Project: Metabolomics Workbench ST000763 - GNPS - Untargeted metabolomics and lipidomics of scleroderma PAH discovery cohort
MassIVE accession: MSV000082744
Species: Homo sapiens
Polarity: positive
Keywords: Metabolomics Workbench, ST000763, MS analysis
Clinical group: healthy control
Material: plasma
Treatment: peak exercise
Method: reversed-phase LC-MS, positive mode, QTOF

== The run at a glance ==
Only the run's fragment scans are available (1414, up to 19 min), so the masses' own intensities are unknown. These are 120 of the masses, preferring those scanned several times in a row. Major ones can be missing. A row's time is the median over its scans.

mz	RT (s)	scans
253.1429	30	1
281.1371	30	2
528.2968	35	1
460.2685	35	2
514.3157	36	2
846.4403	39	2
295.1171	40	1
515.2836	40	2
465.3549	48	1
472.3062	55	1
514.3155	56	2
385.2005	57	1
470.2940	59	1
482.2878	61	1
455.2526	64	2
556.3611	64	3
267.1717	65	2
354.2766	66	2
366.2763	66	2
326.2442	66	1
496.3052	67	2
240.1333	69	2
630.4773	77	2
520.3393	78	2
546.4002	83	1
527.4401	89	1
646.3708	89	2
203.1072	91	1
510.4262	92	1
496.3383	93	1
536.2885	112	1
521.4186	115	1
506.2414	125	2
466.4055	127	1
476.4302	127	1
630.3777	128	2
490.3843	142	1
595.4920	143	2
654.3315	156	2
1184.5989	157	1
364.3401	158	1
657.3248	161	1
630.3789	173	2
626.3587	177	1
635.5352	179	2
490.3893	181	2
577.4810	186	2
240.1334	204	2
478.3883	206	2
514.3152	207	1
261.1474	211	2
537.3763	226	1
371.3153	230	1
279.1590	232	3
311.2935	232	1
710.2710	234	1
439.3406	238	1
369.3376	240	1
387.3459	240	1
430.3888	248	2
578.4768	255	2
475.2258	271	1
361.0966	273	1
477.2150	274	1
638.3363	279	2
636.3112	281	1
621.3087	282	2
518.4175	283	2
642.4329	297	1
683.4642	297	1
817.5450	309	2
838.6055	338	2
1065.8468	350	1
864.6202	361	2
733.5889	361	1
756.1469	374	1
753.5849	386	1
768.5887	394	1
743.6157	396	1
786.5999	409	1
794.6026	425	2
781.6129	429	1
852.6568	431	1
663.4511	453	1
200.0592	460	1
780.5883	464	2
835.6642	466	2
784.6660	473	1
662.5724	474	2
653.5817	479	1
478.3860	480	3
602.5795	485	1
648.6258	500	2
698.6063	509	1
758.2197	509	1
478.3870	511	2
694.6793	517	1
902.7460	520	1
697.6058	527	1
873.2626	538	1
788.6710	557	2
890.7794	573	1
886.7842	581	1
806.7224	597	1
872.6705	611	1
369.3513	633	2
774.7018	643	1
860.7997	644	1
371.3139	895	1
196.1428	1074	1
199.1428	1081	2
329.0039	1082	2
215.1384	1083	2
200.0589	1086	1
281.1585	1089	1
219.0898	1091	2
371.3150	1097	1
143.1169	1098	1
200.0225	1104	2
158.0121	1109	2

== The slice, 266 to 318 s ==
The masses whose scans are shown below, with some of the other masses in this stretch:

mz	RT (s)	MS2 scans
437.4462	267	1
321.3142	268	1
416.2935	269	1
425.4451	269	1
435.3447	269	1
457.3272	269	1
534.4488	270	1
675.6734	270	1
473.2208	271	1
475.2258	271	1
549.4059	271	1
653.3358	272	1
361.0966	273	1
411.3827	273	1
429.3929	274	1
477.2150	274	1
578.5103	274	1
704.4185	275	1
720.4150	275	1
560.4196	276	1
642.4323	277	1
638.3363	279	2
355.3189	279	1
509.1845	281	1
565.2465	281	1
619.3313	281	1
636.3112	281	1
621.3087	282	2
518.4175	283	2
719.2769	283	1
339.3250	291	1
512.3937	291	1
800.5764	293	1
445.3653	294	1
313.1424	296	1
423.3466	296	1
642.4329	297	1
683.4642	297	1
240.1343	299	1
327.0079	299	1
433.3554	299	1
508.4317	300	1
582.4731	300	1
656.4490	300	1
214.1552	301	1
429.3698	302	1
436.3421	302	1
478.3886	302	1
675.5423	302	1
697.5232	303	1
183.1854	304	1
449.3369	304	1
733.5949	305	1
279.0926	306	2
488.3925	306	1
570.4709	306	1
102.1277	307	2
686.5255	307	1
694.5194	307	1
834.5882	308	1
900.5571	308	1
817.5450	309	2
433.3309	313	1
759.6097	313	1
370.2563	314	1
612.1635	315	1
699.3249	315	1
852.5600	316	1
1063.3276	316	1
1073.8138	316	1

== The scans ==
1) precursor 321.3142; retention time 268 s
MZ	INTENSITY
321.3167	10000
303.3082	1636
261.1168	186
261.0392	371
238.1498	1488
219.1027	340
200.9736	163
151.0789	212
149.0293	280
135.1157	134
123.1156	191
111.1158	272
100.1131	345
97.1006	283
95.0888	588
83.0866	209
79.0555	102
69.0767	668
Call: The ion is C22H41O+. A better scan would help confirm this.

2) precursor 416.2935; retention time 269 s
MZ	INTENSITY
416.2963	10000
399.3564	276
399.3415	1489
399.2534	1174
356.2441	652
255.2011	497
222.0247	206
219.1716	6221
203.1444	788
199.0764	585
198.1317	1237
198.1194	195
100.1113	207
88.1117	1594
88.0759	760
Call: Low-mass fragments fit 88.1117 C5H14N+, 88.0759 C4H10NO+. No formula scored well. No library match.

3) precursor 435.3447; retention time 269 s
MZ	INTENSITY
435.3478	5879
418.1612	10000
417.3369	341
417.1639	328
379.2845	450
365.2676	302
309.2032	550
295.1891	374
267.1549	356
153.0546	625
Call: Ion formula probably C27H47O4+. A better scan would help confirm this. Some main peaks are unassigned, so the spectrum may be mixed.

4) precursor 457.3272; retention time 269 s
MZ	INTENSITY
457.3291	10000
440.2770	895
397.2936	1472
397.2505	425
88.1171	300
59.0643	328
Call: Ion formula probably C27H46NaO4+. This ion alone may not settle the call.

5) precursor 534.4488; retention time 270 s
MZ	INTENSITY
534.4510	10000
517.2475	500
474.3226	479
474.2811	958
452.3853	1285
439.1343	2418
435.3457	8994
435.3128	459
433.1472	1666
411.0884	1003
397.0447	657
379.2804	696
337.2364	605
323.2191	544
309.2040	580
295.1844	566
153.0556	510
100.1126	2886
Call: Low-mass fragments fit 153.0556 C8H9O3+, 100.1126 C6H14N+. Candidate ion formulas, none certain: C33H60NO4+ 0.44. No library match.

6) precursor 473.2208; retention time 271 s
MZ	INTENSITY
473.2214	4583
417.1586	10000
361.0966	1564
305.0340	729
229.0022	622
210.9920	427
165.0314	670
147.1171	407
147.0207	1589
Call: Mass differences fit C4H8 to 417.1586. Candidate ion formulas, none certain: C23H39O6P2+ 0.27. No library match.

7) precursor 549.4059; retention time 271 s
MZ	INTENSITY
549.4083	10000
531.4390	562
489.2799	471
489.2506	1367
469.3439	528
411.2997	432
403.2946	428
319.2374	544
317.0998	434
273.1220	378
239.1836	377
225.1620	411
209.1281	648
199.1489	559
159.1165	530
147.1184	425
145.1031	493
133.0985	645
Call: Low-mass fragments fit 159.1165 C12H15+. No formula scored well. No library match.

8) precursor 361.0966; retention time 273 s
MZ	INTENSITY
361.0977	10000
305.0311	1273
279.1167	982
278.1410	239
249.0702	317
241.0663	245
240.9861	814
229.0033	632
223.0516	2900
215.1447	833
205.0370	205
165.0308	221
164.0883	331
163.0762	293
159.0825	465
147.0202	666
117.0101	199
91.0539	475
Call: Ion formula probably C15H23O6P2+. May be an in-source fragment. Estimated probability 0.56.
Annotated peaks:
361.0977 = C15H23O6P2+ precursor
229.0033 = C5H11O6P2+
223.0516 = C11H12O3P+
163.0762 = C10H11O2+
147.0202 = C5H8O3P+
91.0539 = C7H7+

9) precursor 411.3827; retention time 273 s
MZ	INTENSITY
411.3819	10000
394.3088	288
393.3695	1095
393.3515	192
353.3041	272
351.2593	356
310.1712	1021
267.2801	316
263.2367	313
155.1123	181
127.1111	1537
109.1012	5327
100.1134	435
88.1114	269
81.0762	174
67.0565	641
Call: Ion formula probably C26H51O3+. A better scan would help confirm this. Estimated probability 0.77.
Annotated peaks:
411.3819 = C26H51O3+ precursor
353.3041 = C22H41O3+ (C4H10 lost)
127.1111 = C8H15O+
109.1012 = C8H13+

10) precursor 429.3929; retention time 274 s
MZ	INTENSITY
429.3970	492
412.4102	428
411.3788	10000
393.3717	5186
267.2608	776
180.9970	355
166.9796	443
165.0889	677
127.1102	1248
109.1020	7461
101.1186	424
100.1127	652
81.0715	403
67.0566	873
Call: Mass differences fit 2 H2O to 393.3717. Low-mass fragments fit 109.1020 C8H13+, 100.1127 C6H14N+. No formula scored well. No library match.

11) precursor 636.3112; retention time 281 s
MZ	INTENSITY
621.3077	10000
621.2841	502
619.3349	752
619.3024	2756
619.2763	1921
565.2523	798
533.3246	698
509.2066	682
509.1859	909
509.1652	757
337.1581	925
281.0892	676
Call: Candidate ion formulas, none certain: C29H51NO12P+ 0.11. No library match.

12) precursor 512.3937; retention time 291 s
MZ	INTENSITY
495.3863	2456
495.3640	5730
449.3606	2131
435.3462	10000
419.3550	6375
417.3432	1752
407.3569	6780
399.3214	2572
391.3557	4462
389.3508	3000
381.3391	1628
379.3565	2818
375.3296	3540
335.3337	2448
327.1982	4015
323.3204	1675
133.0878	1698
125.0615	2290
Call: Ion formula probably C29H54NO6+.

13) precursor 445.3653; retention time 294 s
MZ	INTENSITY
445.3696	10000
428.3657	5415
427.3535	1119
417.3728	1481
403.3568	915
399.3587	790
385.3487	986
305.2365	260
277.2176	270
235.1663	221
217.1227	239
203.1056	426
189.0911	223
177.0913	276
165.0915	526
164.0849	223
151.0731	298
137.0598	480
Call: The ion is C29H49O3+. Estimated probability 0.97.
Annotated peaks:
445.3696 = C29H49O3+ precursor
428.3657 = C29H48O2+•
417.3728 = C28H49O2+ (CO lost)
403.3568 = C27H47O2+ (C2H2O lost)
385.3487 = C27H45O+ (C2H4O2 lost)
277.2176 = C18H29O2+
217.1227 = C14H17O2+
203.1056 = C13H15O2+
189.0911 = C12H13O2+
177.0913 = C11H13O2+
165.0915 = C10H13O2+
137.0598 = C8H9O2+

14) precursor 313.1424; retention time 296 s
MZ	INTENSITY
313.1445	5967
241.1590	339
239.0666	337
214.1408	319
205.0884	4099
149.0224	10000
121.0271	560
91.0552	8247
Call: [M+H]+ of C19H20O4; probably Benzyl butyl phthalate, CCCCOC(=O)c1ccccc1C(=O)OCc1ccccc1 or a near isomer. Estimated probability 0.81. Likely class: Benzene and substituted derivatives.
Candidates for C19H20O4 [M+H]+, with the chance of each:
Benzyl butyl phthalate, CCCCOC(=O)c1ccccc1C(=O)OCc1ccccc1 (0.45)
other (0.55)
Annotated peaks:
313.1445 = C19H21O4+ precursor
149.0224 = C8H5O3+
91.0552 = C7H7+

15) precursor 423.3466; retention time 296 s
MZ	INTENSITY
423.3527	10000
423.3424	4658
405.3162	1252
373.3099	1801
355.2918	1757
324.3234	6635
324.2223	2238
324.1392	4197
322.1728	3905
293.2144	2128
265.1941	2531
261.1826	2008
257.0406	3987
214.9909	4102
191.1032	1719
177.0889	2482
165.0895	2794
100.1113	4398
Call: Ion formula probably C26H47O4+. A better scan would help confirm this.

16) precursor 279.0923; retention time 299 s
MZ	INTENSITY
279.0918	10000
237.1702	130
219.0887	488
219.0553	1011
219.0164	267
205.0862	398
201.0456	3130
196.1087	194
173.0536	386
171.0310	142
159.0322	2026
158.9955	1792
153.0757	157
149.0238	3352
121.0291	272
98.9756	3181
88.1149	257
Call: The ion is C18H16OP+.

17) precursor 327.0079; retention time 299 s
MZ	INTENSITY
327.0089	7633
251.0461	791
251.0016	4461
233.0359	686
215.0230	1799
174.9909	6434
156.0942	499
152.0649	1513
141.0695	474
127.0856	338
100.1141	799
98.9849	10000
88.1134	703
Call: Ion C9H19Cl3O4P+, likely [M+H]+ of C9H18Cl3O4P; structure open.

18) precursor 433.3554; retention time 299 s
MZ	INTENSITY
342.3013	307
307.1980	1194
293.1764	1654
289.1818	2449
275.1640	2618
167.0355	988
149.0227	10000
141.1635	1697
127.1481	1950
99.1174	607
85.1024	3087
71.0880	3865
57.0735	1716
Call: Low-mass fragments fit 141.1635 C10H21+, 127.1481 C9H19+, 99.1174 C7H15+. No formula scored well. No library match.

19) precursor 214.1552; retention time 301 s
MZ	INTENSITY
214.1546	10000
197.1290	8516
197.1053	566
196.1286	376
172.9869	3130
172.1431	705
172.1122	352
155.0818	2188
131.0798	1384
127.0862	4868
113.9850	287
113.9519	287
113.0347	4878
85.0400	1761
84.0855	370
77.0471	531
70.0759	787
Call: Ion C10H20N3O2+, likely [M+H]+ of C10H19N3O2; structure open. Estimated probability 0.81.
Annotated peaks:
214.1546 = C10H20N3O2+ precursor
197.1290 = C10H17N2O2+ (NH3 lost)
155.0818 = C7H11N2O2+ (C3H9N lost)
127.0862 = C6H11N2O+ (C4H9NO lost)
113.0347 = C4H5N2O2+
85.0400 = C3H5N2O+

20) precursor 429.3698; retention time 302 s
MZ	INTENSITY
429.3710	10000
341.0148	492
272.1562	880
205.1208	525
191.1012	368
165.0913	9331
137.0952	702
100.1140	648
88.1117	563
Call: The ion is C29H49O2+. A better scan would help confirm this. Estimated probability 0.96.
Annotated peaks:
429.3710 = C29H49O2+ precursor
165.0913 = C10H13O2+
137.0952 = C9H13O+

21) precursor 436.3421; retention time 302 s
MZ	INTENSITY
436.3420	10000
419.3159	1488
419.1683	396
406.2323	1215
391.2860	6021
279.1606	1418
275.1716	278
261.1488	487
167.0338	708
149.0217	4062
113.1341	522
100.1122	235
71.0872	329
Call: Ion formula probably C26H46NO4+. A better scan would help confirm this. Estimated probability 0.70.
Candidates for C26H42O4 [M+NH4]+, with the chance of each:
Dinonyl phthalate, CCCCCCCCCOC(=O)c1ccccc1C(=O)OCCCCCCCCC (0.14)
Octyl decyl phthalate, CCCCCCCCCCOC(=O)c1ccccc1C(=O)OCCCCCCCC (0.09)
1-O-heptyl 2-O-undecyl benzene-1,2-dicarboxylate, CCCCCCCCCCCOC(=O)c1ccccc1C(=O)OCCCCCCC (0.05)
2-octadecoxycarbonylbenzoic acid, CCCCCCCCCCCCCCCCCCOC(=O)c1ccccc1C(=O)O (0.03)
other (0.69)
Annotated peaks:
436.3420 = C26H46NO4+ precursor
419.3159 = C26H43O4+ (NH3 lost)
391.2860 = C24H39O4+ (C2H7N lost)
279.1606 = C16H23O4+
167.0338 = C8H7O4+

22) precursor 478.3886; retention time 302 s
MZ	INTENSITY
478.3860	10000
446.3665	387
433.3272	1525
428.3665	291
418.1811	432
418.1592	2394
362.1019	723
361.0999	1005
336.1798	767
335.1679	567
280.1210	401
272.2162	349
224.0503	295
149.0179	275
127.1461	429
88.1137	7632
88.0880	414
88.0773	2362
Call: Ion formula probably C29H52NO4+. A better scan would help confirm this. Some main peaks are unassigned, so the spectrum may be mixed.

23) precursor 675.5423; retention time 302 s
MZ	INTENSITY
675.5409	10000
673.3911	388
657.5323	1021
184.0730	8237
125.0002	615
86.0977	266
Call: SM 32:1;O2, C37H75N2O6P, [M+H]+; sphingomyelin by its class-specific fragments. Only the total of carbons and double bonds is known.
Annotated peaks:
675.5409 = C37H76N2O6P+ precursor
657.5323 = C37H74N2O5P+ (H2O lost)
184.0730 = C5H15NO4P+
125.0002 = C2H6O4P+

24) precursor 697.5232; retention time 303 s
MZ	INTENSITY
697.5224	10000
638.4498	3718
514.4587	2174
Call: Appears at about the same time as scan 23, and the two masses fit one molecule, C37H75N2O6P, as [M+H]+ there and [M+Na]+ here. Lipid SM 32:1;O2 (C37H75N2O6P, [M+Na]+); chains and positions are not fixed. Estimated probability 0.96.
Annotated peaks:
697.5224 = C37H75N2NaO6P+ precursor
638.4498 = C34H66NNaO6P+ (C3H9N lost)

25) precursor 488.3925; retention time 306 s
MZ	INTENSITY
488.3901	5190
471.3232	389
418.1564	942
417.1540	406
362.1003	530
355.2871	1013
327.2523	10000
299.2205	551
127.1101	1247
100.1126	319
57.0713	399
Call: Candidate ion formulas, none certain: C27H54NO6+ 0.42. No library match.

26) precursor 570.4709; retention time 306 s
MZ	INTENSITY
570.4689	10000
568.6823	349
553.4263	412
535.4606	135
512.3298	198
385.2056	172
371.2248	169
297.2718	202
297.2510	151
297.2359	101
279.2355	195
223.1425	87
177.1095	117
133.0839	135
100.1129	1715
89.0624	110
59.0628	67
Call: Ion formula probably C33H64NO6+. The call may need more than this one scan. Estimated probability 0.56.
Candidates for C33H63NO6 [M+H]+, with the chance of each:
CC(C)CCCCCCCCCCC(CC(=O)NCC(=O)O)OC(=O)CC(O)CCCCCCCCCC(C)C (in silico) (0.11)
other (0.89)
Annotated peaks:
570.4689 = C33H64NO6+ precursor
100.1129 = C6H14N+

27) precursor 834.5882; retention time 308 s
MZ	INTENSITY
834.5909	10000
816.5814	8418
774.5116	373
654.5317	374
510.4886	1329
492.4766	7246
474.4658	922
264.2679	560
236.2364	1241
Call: A weak lead: Hex2Cer 32:1;O2, C44H83NO13, [M+H]+. Estimated probability 0.57.
Annotated peaks:
834.5909 = C44H84NO13+ precursor
816.5814 = C44H82NO12+ (H2O lost)
654.5317 = C38H72NO7+
510.4886 = C32H64NO3+
492.4766 = C32H62NO2+
474.4658 = C32H60NO+
264.2679 = C18H34N+
236.2364 = C16H30N+

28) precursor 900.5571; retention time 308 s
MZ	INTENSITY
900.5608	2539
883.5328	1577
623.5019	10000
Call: Level 3: PI 38:6 | C47H79O13P | [M+NH4]+.
Annotated peaks:
900.5608 = C47H83NO13P+ precursor
883.5328 = C47H80O13P+ (NH3 lost)

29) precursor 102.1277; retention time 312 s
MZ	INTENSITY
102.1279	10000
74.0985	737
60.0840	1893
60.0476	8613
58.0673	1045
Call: Ion formula probably C6H16N+.

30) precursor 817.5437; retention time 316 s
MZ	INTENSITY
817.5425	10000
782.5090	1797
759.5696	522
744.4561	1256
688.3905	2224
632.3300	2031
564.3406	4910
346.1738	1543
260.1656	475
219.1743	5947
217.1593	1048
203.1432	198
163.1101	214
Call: Ion C48H73N4O7+, likely [M+NH4]+ of C48H69N3O7; structure open. Estimated probability 0.74. Likely class: Benzene and substituted derivatives.
Candidates for C48H69N3O7 [M+NH4]+, with the chance of each:
CC(C)(C)c1cc(Cn2c(=O)n(Cc3cc(C(C)(C)C)c(O)c(C(C)(C)C)c3)c(=O)n(C(O)c3cc(C(C)(C)C)c(O)c(C(C)(C)C)c3)c2=O)cc(C(C)(C)C)c1O (in silico) (0.12)
CC(C)(C)c1cc(Cn2c(=O)n(Cc3cc(C(C)(C)C)c(O)c(C(C)(C)C)c3)c(=O)n(Cc3cc(C(C)(C)C)c(O)c(C(C)(C)CO)c3)c2=O)cc(C(C)(C)C)c1O (in silico) (0.04)
other (0.84)
Annotated peaks:
817.5425 = C48H73N4O7+ precursor
782.5090 = C48H68N3O6+ (H2O + NH3 lost)
744.4561 = C44H62N3O7+ (C4H11N lost)
632.3300 = C36H46N3O7+
564.3406 = C33H46N3O5+
260.1656 = C16H22NO2+
219.1743 = C15H23O+
217.1593 = C15H21O+

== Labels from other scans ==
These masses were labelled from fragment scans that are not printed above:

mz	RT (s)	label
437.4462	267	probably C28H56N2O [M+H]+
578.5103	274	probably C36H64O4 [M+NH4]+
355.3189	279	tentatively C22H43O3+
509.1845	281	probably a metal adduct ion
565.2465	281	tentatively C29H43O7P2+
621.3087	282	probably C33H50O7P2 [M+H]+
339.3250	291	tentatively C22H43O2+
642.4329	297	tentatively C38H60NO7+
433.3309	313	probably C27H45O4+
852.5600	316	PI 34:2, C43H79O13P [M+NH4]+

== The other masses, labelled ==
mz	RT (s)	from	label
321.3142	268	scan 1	probably C22H41O+
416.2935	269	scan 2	unknown
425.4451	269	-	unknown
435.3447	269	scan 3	tentatively C27H47O4+ (the spectrum may be mixed)
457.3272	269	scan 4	tentatively C27H46NaO4+
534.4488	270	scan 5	unknown
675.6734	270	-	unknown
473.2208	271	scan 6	unknown
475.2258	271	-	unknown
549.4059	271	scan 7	unknown
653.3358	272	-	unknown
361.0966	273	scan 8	tentatively C15H23O6P2+
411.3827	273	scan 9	tentatively C26H51O3+
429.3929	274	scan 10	unknown
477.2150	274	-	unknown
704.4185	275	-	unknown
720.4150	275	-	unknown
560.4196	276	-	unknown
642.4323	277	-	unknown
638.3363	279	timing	probably [M+NH4]+ of the molecule that gives 621.3087 (C33H50O7P2)
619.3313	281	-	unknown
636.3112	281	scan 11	unknown
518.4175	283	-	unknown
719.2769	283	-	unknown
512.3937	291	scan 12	tentatively C29H54NO6+
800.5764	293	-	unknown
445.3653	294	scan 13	C29H49O3+
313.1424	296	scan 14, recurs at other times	likely Benzyl butyl phthalate or an isomer, C19H20O4 [M+H]+, usually a lab contaminant (perhaps background, or a peak's tail)
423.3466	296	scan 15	tentatively C26H47O4+
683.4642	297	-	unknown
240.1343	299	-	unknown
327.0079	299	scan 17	probably C9H18Cl3O4P [M+H]+
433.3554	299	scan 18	unknown
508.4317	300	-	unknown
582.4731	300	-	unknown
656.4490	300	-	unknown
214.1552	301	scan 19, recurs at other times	probably C10H19N3O2 [M+H]+ (perhaps background, or a peak's tail)
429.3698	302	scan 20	probably C29H49O2+
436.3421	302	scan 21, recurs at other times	tentatively C26H46NO4+ (perhaps background, or a peak's tail)
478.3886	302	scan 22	tentatively C29H52NO4+ (the spectrum may be mixed)
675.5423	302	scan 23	SM 32:1;O2, C37H75N2O6P [M+H]+
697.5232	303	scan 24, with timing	probably [M+Na]+ of the molecule that gives 675.5423 (SM 32:1;O2)
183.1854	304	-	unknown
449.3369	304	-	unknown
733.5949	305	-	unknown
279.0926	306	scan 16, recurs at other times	probably C18H16OP+ (perhaps background, or a peak's tail)
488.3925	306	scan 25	unknown
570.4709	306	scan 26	tentatively C33H64NO6+
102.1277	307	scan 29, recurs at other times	tentatively C6H16N+ (perhaps background, or a peak's tail)
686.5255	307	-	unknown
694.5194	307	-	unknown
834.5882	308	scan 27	tentatively Hex2Cer 32:1;O2, C44H83NO13 [M+H]+
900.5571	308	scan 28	PI 38:6, C47H79O13P [M+NH4]+
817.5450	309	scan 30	probably C48H69N3O7 [M+NH4]+
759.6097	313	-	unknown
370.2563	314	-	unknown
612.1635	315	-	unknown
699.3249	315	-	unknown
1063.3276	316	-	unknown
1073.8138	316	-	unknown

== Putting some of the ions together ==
- At 282 s, 2 masses probably come from one molecule, C33H50O7P2: 621.3087 [M+H]+ and 638.3363 [M+NH4]+.
- At 302 s, 2 masses probably come from one molecule, SM 32:1;O2 (C37H75N2O6P): 675.5423 [M+H]+ and 697.5232 [M+Na]+.